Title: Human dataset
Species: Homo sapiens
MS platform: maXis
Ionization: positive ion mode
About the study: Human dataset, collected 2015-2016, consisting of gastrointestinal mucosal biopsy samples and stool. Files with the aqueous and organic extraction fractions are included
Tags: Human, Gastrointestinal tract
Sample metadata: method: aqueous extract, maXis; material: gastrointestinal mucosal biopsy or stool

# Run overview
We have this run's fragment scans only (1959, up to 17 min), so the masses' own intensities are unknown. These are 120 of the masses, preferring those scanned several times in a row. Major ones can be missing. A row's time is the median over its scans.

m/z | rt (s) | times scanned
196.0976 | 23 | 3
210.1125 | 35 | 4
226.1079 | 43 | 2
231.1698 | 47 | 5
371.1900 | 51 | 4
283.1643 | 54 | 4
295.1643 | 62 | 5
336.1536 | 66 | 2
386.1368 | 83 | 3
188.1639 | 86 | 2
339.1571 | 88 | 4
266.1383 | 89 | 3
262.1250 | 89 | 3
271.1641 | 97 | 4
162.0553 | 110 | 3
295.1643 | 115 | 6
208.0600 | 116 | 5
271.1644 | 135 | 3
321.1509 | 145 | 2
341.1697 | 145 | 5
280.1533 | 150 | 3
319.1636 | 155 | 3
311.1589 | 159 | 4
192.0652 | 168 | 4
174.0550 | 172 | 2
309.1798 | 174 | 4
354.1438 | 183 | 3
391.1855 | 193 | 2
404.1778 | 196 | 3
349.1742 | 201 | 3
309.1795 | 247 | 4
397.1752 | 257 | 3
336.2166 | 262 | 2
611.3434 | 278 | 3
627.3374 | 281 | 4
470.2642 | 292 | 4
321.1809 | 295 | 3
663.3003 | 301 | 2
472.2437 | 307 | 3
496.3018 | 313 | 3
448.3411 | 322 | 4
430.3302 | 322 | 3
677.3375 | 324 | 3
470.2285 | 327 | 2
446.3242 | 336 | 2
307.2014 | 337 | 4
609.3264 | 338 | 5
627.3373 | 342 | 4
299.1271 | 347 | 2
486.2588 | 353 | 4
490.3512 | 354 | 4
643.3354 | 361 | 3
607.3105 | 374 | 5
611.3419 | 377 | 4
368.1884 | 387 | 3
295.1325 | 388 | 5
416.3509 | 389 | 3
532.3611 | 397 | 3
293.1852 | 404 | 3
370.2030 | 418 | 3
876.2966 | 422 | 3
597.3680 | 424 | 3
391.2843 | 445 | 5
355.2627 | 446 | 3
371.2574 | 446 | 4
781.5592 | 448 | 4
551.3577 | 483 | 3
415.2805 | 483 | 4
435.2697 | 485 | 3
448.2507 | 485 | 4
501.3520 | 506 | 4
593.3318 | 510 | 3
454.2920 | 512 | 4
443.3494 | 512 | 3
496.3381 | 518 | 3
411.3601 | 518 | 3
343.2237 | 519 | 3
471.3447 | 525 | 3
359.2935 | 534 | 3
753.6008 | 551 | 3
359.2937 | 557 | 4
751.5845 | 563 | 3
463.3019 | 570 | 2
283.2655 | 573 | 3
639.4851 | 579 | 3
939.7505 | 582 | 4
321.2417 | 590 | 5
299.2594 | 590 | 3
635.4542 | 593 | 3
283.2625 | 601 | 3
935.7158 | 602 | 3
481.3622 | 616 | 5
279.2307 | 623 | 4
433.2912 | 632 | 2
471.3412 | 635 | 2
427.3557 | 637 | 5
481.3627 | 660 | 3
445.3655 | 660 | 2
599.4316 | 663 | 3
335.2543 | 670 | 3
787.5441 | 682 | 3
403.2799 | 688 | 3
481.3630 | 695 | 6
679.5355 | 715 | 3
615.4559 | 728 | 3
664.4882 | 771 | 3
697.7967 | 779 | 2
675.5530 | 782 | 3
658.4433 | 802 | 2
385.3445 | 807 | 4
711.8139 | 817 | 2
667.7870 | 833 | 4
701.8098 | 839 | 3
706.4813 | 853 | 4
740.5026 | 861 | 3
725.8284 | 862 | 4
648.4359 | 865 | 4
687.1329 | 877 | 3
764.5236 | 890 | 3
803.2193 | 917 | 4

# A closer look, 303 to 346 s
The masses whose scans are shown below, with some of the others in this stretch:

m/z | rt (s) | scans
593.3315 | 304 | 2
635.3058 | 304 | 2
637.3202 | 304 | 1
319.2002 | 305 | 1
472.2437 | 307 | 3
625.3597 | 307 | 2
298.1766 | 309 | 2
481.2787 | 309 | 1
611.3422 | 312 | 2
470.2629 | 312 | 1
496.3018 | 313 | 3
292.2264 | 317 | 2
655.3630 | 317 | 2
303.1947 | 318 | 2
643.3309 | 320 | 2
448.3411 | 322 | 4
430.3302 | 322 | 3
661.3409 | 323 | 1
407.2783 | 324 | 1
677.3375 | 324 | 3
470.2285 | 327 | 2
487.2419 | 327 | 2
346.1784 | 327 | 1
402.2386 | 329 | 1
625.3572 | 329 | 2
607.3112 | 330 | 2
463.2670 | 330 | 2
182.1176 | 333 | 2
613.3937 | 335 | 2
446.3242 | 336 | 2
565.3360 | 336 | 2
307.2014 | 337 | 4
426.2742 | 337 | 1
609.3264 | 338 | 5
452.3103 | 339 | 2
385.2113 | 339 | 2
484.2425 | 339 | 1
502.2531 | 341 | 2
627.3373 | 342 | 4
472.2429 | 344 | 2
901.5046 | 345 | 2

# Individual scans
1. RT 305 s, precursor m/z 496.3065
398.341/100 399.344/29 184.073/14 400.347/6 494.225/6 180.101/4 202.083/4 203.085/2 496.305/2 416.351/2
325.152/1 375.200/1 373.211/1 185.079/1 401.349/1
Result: Tentative composition C27H46NO5S+. Likely class: Steroids and steroid derivatives.

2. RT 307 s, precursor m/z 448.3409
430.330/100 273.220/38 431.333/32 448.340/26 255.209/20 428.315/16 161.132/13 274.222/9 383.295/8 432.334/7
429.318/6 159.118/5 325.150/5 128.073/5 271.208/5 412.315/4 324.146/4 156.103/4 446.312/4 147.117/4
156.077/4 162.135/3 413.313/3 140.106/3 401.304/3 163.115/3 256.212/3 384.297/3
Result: Losses from the precursor: H2O to 430.330. The ion is C27H46NO4+. A better scan would help confirm this.

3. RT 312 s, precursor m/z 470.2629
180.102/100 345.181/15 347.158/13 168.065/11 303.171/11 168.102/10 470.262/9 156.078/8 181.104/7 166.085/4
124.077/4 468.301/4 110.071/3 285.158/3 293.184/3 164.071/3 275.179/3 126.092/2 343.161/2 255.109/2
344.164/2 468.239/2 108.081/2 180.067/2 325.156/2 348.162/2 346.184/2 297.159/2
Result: Fragment formulas: 347.158 C18H23N2O5+, 345.181 C19H25N2O4+, 180.102 C10H14NO2+, 168.065 C8H10NO3+. Tentative composition C26H36N3O5+.

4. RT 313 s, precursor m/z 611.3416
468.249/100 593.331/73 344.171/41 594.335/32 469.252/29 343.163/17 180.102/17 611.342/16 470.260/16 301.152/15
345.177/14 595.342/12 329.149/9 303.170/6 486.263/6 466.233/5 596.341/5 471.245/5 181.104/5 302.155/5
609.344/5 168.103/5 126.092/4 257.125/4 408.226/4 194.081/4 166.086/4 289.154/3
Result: Fragment formulas: 593.331 C33H45N4O6+, 468.249 C26H34N3O5+, 344.171 C16H26NO7+, 343.163 C19H23N2O4+, 329.149 C18H21N2O4+, 180.102 C10H14NO2+. C33H47N4O7+; most likely C33H46N4O7 as [M+H]+. No structure assigned.
Candidates for C33H46N4O7 [M+H]+, with the chance of each:
  CCC1C(C=C2NC(Cc3[nH]c(CC4NC(=O)C(C(C)O)=C4C)c(C)c3CCC(=O)O)=C(CCC(=O)O)C2C)NC(=O)C1C (0.06)
  CC=C1C(O)NC(Cc2[nH]c(C=c3[nH]c(=C(O)C4NC(=O)C(C)C4CC)c(C)c3CCC(=O)O)c(CCC(=O)O)c2C)C1C (0.06)
  something else (0.88)

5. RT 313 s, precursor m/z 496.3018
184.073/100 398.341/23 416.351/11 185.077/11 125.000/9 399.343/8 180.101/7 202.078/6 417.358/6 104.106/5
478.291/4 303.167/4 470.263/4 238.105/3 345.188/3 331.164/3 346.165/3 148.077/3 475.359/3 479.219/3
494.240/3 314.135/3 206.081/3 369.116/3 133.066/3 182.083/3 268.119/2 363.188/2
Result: A weak lead: PC 15:0, C23H46NO8P, [M+H]+. A better scan would help confirm this.

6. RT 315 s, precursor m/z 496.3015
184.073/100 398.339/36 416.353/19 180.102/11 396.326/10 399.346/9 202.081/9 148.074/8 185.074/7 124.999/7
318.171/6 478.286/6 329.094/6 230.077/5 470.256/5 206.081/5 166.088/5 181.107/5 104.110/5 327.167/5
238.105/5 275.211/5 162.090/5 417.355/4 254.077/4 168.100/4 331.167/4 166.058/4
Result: Assigned ions: 396.326 C20H47NO4P+, 206.081 C11H12NO3+, 184.073 C5H15NO4P+, 180.102 C10H14NO2+, 162.090 C10H12NO+, 124.999 C2H6O4P+. C23H47NO8P+; most likely C23H46NO8P as [M+H]+. No structure assigned. Likely class: Glycerophospholipids.

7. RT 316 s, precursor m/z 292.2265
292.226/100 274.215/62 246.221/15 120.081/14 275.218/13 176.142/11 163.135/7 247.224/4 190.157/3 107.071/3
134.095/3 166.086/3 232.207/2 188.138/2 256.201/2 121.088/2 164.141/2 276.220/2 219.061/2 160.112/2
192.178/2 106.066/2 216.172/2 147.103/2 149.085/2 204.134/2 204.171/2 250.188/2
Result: The ion is C18H30NO2+. A better scan would help confirm this.

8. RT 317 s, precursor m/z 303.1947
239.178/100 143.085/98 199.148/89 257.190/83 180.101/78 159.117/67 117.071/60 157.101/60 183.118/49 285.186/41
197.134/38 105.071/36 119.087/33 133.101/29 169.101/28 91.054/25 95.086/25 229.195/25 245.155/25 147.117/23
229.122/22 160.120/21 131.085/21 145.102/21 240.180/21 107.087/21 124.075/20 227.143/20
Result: Assigned product ions: 239.178 C18H23+, 199.148 C15H19+, 143.085 C11H11+. The ion is C19H27O3+.

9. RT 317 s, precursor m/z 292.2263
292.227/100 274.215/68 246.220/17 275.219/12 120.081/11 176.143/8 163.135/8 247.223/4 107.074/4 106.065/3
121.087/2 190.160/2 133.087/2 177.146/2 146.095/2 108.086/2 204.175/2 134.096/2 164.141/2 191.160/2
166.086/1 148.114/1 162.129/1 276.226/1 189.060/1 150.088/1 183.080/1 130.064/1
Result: C18H30NO2+; most likely C18H29NO2 as [M+H]+. No structure assigned.

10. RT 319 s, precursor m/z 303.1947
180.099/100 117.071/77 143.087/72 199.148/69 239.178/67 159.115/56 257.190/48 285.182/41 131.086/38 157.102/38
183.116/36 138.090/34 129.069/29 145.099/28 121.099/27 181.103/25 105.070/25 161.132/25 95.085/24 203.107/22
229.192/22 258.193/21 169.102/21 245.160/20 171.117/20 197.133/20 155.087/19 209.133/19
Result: Losses from the precursor: CH2O2 to 257.190. Tentative composition C19H27O3+. This ion alone may not settle the call.

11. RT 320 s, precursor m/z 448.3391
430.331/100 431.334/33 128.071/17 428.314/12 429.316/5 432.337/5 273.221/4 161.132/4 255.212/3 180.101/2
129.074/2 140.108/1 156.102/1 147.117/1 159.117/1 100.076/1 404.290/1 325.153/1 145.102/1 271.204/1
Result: Assigned ions: 430.331 C27H44NO3+, 128.071 C6H10NO2+. The ion is C27H46NO4+.

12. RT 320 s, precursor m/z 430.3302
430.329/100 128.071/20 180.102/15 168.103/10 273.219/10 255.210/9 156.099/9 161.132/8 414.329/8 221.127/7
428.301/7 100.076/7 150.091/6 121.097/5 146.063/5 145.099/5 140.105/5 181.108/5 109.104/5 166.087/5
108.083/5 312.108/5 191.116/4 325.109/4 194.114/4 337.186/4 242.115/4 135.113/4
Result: Assigned ions: 255.210 C19H27+, 180.102 C10H14NO2+, 161.132 C12H17+, 128.071 C6H10NO2+. The ion is C27H44NO3+.

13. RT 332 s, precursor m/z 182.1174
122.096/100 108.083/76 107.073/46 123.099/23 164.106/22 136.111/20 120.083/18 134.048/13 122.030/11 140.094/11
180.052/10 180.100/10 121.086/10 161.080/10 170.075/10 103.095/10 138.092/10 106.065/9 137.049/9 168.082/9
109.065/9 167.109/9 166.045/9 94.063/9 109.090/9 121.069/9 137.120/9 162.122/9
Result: Losses from the precursor: CH2O2 to 136.111, C2H4O2 to 122.096. Assigned product ions: 164.106 C10H14NO+, 122.096 C8H12N+. C10H16NO2+; most likely C10H15NO2 as [M+H]+. No structure assigned.

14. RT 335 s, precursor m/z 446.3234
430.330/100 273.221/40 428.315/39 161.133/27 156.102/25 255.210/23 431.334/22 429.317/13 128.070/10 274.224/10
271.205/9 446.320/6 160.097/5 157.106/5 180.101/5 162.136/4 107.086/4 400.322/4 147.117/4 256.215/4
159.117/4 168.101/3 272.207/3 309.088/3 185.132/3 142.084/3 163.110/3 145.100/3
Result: Losses from the precursor: H2O to 428.315. Assigned product ions: 428.315 C27H42NO3+, 273.221 C19H29O+, 161.133 C12H17+, 156.102 C8H14NO2+. The ion is C27H44NO4+.

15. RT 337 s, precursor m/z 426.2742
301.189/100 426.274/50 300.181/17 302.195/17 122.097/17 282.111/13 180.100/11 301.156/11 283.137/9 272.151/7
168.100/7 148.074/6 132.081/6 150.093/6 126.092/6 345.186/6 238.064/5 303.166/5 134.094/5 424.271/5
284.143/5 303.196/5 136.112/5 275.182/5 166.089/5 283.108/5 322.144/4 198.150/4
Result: By mass alone: 132.081 C9H10N+, 126.092 C7H12NO+, 122.097 C8H12N+. No formula scored well. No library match.

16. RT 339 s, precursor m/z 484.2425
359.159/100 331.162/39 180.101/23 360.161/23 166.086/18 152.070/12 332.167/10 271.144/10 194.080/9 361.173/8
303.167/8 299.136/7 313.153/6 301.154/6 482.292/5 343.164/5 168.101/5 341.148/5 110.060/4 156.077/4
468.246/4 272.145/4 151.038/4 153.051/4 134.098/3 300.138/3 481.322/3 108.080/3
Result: Peaks explained: 359.159 C19H23N2O5+, 271.144 C16H19N2O2+, 194.080 C10H12NO3+, 180.101 C10H14NO2+, 166.086 C9H12NO2+, 152.070 C8H10NO2+. C26H34N3O6+; most likely C26H33N3O6 as [M+H]+. No structure assigned.

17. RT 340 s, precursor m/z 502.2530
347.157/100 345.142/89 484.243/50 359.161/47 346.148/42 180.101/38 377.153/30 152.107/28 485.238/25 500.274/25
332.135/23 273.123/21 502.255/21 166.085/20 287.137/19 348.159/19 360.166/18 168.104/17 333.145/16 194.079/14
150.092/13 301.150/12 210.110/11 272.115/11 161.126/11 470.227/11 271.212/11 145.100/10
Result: Losses from the precursor: H2O to 484.243, CH4O to 470.227. C26H36N3O7+; most likely C26H35N3O7 as [M+H]+. No structure assigned. A better scan would help confirm this.

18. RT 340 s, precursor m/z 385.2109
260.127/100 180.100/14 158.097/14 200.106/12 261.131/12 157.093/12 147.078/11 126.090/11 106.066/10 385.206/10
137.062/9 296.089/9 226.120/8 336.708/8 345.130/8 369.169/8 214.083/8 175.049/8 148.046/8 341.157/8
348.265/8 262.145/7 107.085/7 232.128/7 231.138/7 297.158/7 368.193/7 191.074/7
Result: Tentative composition C22H29N2O4+.

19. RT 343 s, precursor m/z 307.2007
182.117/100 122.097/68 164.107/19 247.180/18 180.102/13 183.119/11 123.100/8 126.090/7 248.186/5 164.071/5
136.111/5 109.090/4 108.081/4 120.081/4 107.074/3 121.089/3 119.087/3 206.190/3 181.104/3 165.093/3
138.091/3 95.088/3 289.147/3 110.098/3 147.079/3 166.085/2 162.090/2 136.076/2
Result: Losses from the precursor: C2H4O2 to 247.180. Fragments: 182.117 C10H16NO2+, 122.097 C8H12N+. Tentative composition C17H27N2O3+.

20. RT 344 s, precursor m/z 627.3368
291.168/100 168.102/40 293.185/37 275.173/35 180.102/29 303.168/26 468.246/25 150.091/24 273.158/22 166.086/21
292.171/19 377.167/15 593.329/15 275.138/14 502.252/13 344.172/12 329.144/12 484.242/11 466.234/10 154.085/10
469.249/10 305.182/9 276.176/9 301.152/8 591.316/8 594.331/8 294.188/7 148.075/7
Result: Assigned product ions: 293.185 C16H25N2O3+, 180.102 C10H14NO2+, 168.102 C9H14NO2+, 150.091 C9H12NO+. C33H47N4O8+; most likely C33H46N4O8 as [M+H]+. No structure assigned. Likely class: Tetrapyrroles and derivatives.

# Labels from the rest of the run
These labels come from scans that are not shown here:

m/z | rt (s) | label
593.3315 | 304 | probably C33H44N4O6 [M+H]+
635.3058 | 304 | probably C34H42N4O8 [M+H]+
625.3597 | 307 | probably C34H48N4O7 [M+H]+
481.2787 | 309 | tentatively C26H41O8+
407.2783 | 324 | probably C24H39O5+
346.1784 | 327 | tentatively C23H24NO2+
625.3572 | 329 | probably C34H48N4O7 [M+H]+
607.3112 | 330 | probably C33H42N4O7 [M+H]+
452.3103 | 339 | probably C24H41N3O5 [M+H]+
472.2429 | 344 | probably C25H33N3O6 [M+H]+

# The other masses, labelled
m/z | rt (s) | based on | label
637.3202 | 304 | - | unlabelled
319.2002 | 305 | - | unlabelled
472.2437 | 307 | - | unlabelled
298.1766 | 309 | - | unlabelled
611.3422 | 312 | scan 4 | probably C33H46N4O7 [M+H]+
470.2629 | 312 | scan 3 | tentatively C26H36N3O5+
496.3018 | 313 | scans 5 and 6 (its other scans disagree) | tentatively PC 15:0, C23H46NO8P [M+H]+
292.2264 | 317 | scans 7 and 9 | probably C18H29NO2 [M+H]+
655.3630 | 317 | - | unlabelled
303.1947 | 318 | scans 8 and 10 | C19H27O3+
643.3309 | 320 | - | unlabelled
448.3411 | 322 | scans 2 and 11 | probably C27H46NO4+
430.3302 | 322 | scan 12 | probably C27H44NO3+
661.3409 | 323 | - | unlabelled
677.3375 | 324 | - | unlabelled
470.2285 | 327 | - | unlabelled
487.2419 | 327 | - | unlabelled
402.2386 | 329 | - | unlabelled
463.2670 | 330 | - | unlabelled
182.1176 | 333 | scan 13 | probably C10H15NO2 [M+H]+
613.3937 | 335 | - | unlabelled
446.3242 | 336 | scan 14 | C27H44NO4+
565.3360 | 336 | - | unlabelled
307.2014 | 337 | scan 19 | tentatively C17H27N2O3+
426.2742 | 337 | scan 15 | unlabelled
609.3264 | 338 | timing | probably [M+H-H2O]+ of the molecule that gives 627.3373 (C33H46N4O8)
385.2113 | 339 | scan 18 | tentatively C22H29N2O4+
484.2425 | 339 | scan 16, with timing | probably [M+H-H2O]+ of the molecule that gives 502.2531 (C26H35N3O7)
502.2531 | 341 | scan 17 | probably C26H35N3O7 [M+H]+
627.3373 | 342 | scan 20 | probably C33H46N4O8 [M+H]+
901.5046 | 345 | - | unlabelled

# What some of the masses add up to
- At 341 s, 2 masses probably come from one molecule, C26H35N3O7: 502.2531 [M+H]+ and 484.2425 [M+H-H2O]+.
- At 342 s, 2 masses probably come from one molecule, C33H46N4O8: 627.3373 [M+H]+ and 609.3264 [M+H-H2O]+.